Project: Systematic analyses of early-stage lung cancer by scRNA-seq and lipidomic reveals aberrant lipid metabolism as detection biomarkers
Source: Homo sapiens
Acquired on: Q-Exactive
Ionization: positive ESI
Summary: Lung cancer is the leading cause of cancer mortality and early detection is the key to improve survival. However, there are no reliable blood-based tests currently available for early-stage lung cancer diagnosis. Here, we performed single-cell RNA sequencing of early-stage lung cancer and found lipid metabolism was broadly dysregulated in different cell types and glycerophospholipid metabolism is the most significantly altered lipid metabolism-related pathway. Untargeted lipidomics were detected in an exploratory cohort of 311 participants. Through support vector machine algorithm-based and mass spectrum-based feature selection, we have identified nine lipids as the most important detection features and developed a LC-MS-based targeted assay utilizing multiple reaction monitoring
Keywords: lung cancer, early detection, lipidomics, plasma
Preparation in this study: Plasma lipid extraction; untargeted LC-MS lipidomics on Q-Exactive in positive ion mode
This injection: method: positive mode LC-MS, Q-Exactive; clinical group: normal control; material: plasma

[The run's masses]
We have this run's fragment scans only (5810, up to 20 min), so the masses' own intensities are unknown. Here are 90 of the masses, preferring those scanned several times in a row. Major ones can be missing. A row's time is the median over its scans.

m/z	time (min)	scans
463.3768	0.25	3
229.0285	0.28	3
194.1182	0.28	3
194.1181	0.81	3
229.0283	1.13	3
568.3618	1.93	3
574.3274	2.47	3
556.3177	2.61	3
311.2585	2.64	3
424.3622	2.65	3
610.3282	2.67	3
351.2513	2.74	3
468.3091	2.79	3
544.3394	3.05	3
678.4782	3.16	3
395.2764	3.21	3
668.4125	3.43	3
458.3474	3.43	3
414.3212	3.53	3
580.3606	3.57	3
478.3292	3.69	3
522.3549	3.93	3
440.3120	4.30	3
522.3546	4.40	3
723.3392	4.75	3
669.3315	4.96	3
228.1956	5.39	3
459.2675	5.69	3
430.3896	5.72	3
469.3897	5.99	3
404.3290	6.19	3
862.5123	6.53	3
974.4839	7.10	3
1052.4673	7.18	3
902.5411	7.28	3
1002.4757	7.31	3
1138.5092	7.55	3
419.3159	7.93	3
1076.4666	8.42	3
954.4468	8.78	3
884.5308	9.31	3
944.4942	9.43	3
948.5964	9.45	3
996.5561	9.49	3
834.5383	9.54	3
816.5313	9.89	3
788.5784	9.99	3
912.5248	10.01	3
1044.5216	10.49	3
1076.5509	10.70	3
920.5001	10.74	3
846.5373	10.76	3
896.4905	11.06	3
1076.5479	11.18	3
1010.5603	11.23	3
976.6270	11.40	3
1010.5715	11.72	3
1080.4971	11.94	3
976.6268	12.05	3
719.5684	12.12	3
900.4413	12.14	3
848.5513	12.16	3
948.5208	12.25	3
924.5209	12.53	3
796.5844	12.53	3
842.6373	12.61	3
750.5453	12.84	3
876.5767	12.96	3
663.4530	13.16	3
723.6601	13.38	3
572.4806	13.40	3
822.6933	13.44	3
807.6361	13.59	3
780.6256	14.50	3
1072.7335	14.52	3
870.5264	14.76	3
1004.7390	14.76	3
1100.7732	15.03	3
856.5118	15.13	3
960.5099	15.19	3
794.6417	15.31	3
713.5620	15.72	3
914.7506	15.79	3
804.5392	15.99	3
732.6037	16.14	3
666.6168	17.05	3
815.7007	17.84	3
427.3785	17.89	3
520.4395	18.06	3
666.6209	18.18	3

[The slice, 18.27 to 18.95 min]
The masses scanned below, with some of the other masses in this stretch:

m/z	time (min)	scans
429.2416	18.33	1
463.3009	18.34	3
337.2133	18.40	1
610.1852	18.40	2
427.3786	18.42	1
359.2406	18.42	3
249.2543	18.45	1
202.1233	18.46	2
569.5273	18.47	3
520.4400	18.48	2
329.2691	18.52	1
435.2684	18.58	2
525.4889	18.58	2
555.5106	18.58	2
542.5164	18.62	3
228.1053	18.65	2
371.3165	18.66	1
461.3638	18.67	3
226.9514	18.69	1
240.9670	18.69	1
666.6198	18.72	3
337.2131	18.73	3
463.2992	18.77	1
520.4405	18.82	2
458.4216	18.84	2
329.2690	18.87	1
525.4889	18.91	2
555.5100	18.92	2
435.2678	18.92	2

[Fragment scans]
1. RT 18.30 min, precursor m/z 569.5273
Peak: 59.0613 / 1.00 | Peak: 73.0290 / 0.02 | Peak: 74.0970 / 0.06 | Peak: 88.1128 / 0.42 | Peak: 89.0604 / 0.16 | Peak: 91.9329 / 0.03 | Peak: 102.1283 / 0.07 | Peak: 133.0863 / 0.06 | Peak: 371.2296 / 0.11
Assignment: Best ion formula, uncertain: C34H69N2O4+. This ion alone may not settle the call.
Peaks:
- 102.1283 C6H16N+
- 88.1128 C5H14N+
- 74.0970 C4H12N+
- 59.0613 C2H7N2+

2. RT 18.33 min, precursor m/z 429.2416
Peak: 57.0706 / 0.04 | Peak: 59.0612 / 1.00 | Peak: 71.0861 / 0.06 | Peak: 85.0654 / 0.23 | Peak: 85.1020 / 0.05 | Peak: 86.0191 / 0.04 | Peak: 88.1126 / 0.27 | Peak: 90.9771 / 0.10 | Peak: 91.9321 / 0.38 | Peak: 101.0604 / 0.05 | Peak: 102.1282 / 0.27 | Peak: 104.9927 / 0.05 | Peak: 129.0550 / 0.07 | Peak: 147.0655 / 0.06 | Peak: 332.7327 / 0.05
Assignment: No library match. No confident formula. By mass alone: 102.1282 C6H16N+, 88.1126 C5H14N+, 71.0861 C5H11+, 59.0612 C2H7N2+.

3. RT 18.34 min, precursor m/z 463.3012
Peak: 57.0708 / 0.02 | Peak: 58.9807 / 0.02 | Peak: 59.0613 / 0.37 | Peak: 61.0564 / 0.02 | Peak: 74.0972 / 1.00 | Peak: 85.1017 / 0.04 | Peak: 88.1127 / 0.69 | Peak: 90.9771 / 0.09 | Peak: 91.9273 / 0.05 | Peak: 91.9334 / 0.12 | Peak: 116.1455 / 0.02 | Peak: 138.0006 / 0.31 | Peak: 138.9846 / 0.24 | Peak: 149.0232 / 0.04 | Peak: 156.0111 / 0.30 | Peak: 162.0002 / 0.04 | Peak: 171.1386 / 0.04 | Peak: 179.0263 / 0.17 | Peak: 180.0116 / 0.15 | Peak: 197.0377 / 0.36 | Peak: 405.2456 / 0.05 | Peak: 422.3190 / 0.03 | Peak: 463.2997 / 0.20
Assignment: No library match. No confident formula. By mass alone: 88.1127 C5H14N+, 74.0972 C4H12N+, 59.0613 C2H7N2+.

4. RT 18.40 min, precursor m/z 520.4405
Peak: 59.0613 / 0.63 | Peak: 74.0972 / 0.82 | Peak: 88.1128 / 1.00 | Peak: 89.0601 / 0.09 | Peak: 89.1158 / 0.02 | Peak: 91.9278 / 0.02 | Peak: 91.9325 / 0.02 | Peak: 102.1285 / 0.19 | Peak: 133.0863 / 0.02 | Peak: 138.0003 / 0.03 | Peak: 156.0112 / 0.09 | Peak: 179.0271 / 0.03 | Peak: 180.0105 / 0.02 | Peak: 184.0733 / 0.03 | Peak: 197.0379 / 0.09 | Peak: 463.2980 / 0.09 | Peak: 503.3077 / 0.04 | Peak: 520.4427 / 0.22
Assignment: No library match. No confident formula. By mass alone: 102.1285 C6H16N+, 89.0601 C4H9O2+, 88.1128 C5H14N+, 74.0972 C4H12N+, 59.0613 C2H7N2+.

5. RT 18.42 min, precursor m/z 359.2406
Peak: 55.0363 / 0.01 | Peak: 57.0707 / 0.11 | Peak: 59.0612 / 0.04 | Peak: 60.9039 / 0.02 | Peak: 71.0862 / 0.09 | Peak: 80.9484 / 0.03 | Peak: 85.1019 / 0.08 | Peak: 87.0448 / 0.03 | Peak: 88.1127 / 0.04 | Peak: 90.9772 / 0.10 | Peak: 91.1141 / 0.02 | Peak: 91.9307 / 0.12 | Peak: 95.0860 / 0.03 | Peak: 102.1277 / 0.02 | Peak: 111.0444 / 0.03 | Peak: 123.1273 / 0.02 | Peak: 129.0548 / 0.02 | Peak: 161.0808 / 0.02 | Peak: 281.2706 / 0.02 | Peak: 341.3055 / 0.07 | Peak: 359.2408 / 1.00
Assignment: Ion formula C17H36NaO6+; adduct and structure open. This ion alone may not settle the call.

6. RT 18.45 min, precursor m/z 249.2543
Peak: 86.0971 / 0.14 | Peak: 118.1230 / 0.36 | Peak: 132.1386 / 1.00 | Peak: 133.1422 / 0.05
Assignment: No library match. No confident formula. By mass alone: 132.1386 C7H18NO+, 118.1230 C6H16NO+.

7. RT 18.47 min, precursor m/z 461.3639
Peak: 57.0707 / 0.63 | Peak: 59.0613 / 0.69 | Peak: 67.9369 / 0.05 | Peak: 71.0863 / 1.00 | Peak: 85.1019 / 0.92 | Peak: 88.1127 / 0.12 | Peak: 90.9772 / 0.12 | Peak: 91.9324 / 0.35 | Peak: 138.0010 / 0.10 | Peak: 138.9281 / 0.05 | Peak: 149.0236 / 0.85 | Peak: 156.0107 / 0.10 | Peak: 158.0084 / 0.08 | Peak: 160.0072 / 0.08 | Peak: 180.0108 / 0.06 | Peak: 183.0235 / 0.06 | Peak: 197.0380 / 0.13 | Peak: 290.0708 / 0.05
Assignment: [M+H]+ of C29H48O4; a weak lead is CC(C)CCCCCCCCOC(=O)c1ccccc1C(=O)OCCCCCCCC(C)C or something close to it. Class: Benzene and substituted derivatives.
Peaks:
- 149.0236 C8H5O3+
- 85.1019 C6H13+
- 71.0863 C5H11+
- 57.0707 C4H9+
Candidates for C29H48O4 [M+H]+, with the chance of each:
- 8% CC(C)CCCCCCCCOC(=O)c1ccccc1C(=O)OCCCCCCCC(C)C
- 8% 1-O-decyl 2-O-undecyl benzene-1,2-dicarboxylate, CCCCCCCCCCCOC(=O)c1ccccc1C(=O)OCCCCCCCCCC
- 5% CC(C)CCCCCCCCCCOC(=O)c1ccccc1C(=O)OCCCCCC(C)C
- 4% 1-O-decyl 2-O-(9-methyldecyl) benzene-1,2-dicarboxylate, CCCCCCCCCCOC(=O)c1ccccc1C(=O)OCCCCCCCCC(C)C
- 3% 2-O-(8-methylnonyl) 1-O-undecyl benzene-1,2-dicarboxylate, CCCCCCCCCCCOC(=O)c1ccccc1C(=O)OCCCCCCCC(C)C
- 72% something else

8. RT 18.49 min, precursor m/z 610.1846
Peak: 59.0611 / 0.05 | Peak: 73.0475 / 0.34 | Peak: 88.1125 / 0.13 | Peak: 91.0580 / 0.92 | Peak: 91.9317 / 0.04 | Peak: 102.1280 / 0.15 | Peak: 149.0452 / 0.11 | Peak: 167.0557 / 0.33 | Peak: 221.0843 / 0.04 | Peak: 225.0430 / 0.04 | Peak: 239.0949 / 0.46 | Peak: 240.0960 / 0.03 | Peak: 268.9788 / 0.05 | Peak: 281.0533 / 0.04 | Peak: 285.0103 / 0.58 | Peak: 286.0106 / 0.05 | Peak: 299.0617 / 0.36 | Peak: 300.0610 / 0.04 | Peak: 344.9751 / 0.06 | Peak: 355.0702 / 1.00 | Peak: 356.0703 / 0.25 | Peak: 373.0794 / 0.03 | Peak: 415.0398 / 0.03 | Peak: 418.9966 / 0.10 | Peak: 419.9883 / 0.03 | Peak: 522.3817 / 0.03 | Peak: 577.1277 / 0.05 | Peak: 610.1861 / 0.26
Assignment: Likely siloxane background ion.

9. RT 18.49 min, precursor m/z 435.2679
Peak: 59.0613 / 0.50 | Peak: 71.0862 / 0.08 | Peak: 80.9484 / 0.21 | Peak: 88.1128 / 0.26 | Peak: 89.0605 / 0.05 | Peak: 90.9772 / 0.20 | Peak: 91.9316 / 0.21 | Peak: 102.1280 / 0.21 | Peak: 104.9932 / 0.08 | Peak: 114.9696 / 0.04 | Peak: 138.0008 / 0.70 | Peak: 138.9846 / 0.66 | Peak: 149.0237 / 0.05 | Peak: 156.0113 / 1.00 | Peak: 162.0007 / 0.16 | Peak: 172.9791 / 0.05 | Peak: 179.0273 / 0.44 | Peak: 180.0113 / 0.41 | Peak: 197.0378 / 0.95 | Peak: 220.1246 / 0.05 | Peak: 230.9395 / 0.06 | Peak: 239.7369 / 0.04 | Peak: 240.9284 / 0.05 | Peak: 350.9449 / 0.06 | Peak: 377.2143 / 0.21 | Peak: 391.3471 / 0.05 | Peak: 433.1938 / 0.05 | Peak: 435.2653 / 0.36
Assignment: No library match. Candidate ion formulas, none certain: C24H39N2O3S+, score 0.24. By mass alone: 102.1280 C6H16N+, 88.1128 C5H14N+, 71.0862 C5H11+, 59.0613 C2H7N2+.

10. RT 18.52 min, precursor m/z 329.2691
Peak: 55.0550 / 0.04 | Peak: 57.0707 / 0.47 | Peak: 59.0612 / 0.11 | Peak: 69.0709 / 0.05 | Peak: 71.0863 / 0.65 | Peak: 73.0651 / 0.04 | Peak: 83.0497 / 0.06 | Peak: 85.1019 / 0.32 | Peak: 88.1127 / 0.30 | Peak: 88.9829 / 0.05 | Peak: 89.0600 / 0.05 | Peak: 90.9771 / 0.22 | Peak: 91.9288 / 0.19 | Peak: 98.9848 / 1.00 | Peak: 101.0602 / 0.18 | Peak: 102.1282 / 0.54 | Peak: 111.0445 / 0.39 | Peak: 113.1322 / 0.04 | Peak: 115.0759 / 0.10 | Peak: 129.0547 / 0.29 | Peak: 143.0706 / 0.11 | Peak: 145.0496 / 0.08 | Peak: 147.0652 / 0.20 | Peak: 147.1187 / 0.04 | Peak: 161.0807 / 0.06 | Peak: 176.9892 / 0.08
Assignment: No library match. No confident formula. By mass alone: 102.1282 C6H16N+, 88.1127 C5H14N+, 85.1019 C6H13+, 71.0863 C5H11+, 69.0709 C5H9+, 59.0612 C2H7N2+, 57.0707 C4H9+.

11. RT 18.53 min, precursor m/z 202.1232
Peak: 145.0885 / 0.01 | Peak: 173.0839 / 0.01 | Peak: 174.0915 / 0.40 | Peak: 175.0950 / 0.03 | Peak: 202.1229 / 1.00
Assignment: [M+H]+ of C13H15NO; best candidate, uncertain: 6-ethoxy-2,4-dimethylquinoline, CCOc1ccc2nc(C)cc(C)c2c1. Class: Quinolines and derivatives.
Peaks:
- 202.1229 C13H16NO+ precursor
- 174.0915 C11H12NO+ (C2H4 lost)
Candidates for C13H15NO [M+H]+, with the chance of each:
- 67% 6-ethoxy-2,4-dimethylquinoline, CCOc1ccc2nc(C)cc(C)c2c1
- 33% something else

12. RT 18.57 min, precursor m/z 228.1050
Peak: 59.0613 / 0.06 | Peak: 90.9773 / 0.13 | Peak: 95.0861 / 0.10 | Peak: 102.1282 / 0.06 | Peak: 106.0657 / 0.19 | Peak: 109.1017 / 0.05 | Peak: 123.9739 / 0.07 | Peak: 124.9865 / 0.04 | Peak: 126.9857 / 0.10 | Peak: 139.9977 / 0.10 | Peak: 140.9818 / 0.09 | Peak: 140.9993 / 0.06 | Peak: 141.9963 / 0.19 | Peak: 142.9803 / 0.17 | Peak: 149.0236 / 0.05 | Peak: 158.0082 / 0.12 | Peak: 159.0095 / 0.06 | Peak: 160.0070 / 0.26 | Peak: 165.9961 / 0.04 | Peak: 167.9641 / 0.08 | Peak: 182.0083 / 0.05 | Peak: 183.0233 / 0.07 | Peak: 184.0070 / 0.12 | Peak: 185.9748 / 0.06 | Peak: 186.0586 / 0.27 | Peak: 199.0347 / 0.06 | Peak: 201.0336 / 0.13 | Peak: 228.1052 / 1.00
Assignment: Best ion formula, uncertain: C11H18NO2S+. This spectrum alone may not be enough to confirm it.

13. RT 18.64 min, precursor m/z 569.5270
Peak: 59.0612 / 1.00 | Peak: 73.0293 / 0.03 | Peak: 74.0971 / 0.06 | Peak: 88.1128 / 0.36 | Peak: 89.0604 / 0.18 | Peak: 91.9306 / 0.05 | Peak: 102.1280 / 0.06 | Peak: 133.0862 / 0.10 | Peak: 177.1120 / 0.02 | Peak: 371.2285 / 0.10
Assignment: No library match. Candidate ion formulas, none certain: C34H69N2O4+, score 0.40. By mass alone: 102.1280 C6H16N+, 89.0604 C4H9O2+, 88.1128 C5H14N+, 74.0971 C4H12N+, 59.0612 C2H7N2+.

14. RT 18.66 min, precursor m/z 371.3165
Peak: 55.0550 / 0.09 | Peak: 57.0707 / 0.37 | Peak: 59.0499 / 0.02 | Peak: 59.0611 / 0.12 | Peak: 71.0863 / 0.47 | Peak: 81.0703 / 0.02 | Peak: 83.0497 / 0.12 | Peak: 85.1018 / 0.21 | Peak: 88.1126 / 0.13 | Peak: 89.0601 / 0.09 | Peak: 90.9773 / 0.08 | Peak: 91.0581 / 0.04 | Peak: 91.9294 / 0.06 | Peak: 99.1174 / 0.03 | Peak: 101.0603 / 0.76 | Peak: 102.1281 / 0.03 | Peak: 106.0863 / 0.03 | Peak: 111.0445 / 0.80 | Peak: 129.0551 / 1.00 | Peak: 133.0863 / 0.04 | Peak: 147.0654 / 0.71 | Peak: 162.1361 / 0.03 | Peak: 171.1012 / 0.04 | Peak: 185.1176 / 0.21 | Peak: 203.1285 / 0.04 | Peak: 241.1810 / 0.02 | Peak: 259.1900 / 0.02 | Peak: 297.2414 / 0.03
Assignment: Likely Di(2-ethylhexyl) adipate, CCCCC(CC)COC(=O)CCCCC(=O)OCC(CC)CCCC or a close isomer (C22H42O4, [M+H]+).
Peaks:
- 185.1176 C10H17O3+
- 171.1012 C9H15O3+
- 147.0654 C6H11O4+
- 129.0551 C6H9O3+
- 111.0445 C6H7O2+
- 101.0603 C5H9O2+
- 85.1018 C6H13+
- 83.0497 C5H7O+
- 71.0863 C5H11+
- 57.0707 C4H9+
- 55.0550 C4H7+
Candidates for C22H42O4 [M+H]+, with the chance of each:
- 43% Di(2-ethylhexyl) adipate, CCCCC(CC)COC(=O)CCCCC(=O)OCC(CC)CCCC
- 57% something else

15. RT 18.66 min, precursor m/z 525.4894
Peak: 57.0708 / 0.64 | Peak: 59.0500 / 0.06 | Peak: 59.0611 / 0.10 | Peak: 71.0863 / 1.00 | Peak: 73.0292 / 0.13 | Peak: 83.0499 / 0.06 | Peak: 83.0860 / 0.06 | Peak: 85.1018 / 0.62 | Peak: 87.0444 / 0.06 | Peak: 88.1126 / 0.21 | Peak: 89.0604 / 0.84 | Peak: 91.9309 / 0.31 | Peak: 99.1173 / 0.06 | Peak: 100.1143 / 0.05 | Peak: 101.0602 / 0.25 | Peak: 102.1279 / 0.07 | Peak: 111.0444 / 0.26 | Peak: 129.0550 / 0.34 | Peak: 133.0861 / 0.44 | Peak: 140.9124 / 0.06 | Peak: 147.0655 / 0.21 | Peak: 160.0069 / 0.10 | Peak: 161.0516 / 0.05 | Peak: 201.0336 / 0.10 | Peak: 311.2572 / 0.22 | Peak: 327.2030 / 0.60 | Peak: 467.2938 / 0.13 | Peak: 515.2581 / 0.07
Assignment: Best ion formula, uncertain: C33H65O4+. Class: Fatty Acyls. A better scan would help confirm this.
Peaks:
- 311.2572 C19H35O3+
- 147.0655 C6H11O4+
- 129.0550 C6H9O3+
- 111.0444 C6H7O2+
- 101.0602 C5H9O2+
- 99.1173 C7H15+
- 87.0444 C4H7O2+
- 85.1018 C6H13+
- 83.0860 C6H11+
- 83.0499 C5H7O+
- 73.0292 C3H5O2+
- 71.0863 C5H11+
- 59.0500 C3H7O+
- 57.0708 C4H9+

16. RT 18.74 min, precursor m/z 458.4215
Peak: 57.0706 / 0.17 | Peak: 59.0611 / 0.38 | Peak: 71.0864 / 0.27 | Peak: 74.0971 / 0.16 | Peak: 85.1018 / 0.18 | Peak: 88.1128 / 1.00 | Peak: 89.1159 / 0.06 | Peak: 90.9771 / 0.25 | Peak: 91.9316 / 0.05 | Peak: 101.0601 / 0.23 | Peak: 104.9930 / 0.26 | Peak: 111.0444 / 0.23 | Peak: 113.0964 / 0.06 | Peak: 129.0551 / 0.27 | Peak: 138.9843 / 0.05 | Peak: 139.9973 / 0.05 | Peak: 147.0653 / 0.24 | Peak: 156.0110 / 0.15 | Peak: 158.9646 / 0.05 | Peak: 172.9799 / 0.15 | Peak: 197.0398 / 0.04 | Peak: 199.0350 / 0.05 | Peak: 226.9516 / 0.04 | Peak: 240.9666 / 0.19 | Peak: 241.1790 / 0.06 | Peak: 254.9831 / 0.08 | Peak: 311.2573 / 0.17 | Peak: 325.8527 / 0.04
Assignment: Best ion formula, uncertain: C27H56NO4+. This ion alone may not settle the call.
Peaks:
- 147.0653 C6H11O4+
- 129.0551 C6H9O3+
- 113.0964 C7H13O+
- 111.0444 C6H7O2+
- 101.0601 C5H9O2+
- 85.1018 C6H13+
- 71.0864 C5H11+
- 57.0706 C4H9+

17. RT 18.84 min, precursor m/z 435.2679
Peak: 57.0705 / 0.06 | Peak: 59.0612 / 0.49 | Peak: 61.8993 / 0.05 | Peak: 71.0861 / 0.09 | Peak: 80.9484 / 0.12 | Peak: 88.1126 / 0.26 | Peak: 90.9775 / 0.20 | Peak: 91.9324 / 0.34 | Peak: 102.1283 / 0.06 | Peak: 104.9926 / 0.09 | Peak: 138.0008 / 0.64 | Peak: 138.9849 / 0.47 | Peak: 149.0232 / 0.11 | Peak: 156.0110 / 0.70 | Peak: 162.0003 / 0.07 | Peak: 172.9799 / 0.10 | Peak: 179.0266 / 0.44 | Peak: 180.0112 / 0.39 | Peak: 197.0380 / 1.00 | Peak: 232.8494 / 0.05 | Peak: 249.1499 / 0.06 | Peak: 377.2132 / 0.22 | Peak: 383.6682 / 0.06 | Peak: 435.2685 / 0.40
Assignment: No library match. No confident formula. By mass alone: 102.1283 C6H16N+, 88.1126 C5H14N+, 71.0861 C5H11+, 59.0612 C2H7N2+, 57.0705 C4H9+.

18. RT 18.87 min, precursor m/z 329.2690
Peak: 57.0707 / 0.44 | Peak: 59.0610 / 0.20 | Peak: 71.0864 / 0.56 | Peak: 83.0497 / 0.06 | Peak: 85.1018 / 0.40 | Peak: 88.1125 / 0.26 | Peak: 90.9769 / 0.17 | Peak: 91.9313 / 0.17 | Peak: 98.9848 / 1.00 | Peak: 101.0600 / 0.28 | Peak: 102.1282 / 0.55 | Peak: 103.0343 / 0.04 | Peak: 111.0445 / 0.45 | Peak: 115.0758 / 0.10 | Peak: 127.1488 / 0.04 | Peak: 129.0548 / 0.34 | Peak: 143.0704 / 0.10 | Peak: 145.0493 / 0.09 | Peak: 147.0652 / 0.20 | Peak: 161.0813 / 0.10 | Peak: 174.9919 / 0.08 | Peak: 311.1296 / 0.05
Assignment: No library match. No confident formula. By mass alone: 102.1282 C6H16N+, 88.1125 C5H14N+, 85.1018 C6H13+, 71.0864 C5H11+, 59.0610 C2H7N2+, 57.0707 C4H9+.

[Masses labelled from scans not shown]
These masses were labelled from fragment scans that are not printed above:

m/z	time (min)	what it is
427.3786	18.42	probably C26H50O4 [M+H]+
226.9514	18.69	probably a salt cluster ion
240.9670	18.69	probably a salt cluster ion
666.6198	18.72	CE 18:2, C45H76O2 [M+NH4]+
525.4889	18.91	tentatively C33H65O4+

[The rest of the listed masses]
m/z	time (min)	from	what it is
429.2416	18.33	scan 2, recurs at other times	unlabelled (perhaps background, or a peak's tail)
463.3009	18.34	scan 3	unlabelled
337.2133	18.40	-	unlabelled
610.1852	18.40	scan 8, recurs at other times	probably a siloxane background ion (perhaps background, or a peak's tail)
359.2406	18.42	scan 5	probably C17H36NaO6+
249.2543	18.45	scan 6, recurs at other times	unlabelled (perhaps background, or a peak's tail)
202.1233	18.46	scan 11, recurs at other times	tentatively 6-ethoxy-2,4-dimethylquinoline, C13H15NO [M+H]+ (perhaps background, or a peak's tail)
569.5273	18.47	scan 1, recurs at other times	tentatively C34H69N2O4+ (perhaps background, or a peak's tail)
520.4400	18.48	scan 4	unlabelled
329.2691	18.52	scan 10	unlabelled
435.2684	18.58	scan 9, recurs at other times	unlabelled (perhaps background, or a peak's tail)
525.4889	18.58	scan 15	tentatively C33H65O4+
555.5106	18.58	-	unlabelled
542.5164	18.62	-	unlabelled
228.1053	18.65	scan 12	tentatively C11H18NO2S+
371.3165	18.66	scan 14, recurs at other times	likely Di(2-ethylhexyl) adipate or an isomer, C22H42O4 [M+H]+, usually a lab contaminant (perhaps background, or a peak's tail)
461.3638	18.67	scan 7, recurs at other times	tentatively CC(C)CCCCCCCCOC(=O)c1ccccc1C(=O)OCCCCCCCC(C)C or an isomer, C29H48O4 [M+H]+, usually a lab contaminant (perhaps background, or a peak's tail)
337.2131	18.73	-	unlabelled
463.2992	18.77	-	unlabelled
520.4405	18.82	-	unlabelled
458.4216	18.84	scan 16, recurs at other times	tentatively C27H56NO4+ (perhaps background, or a peak's tail)
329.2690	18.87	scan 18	unlabelled
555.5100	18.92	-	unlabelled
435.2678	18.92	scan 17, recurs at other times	unlabelled (perhaps background, or a peak's tail)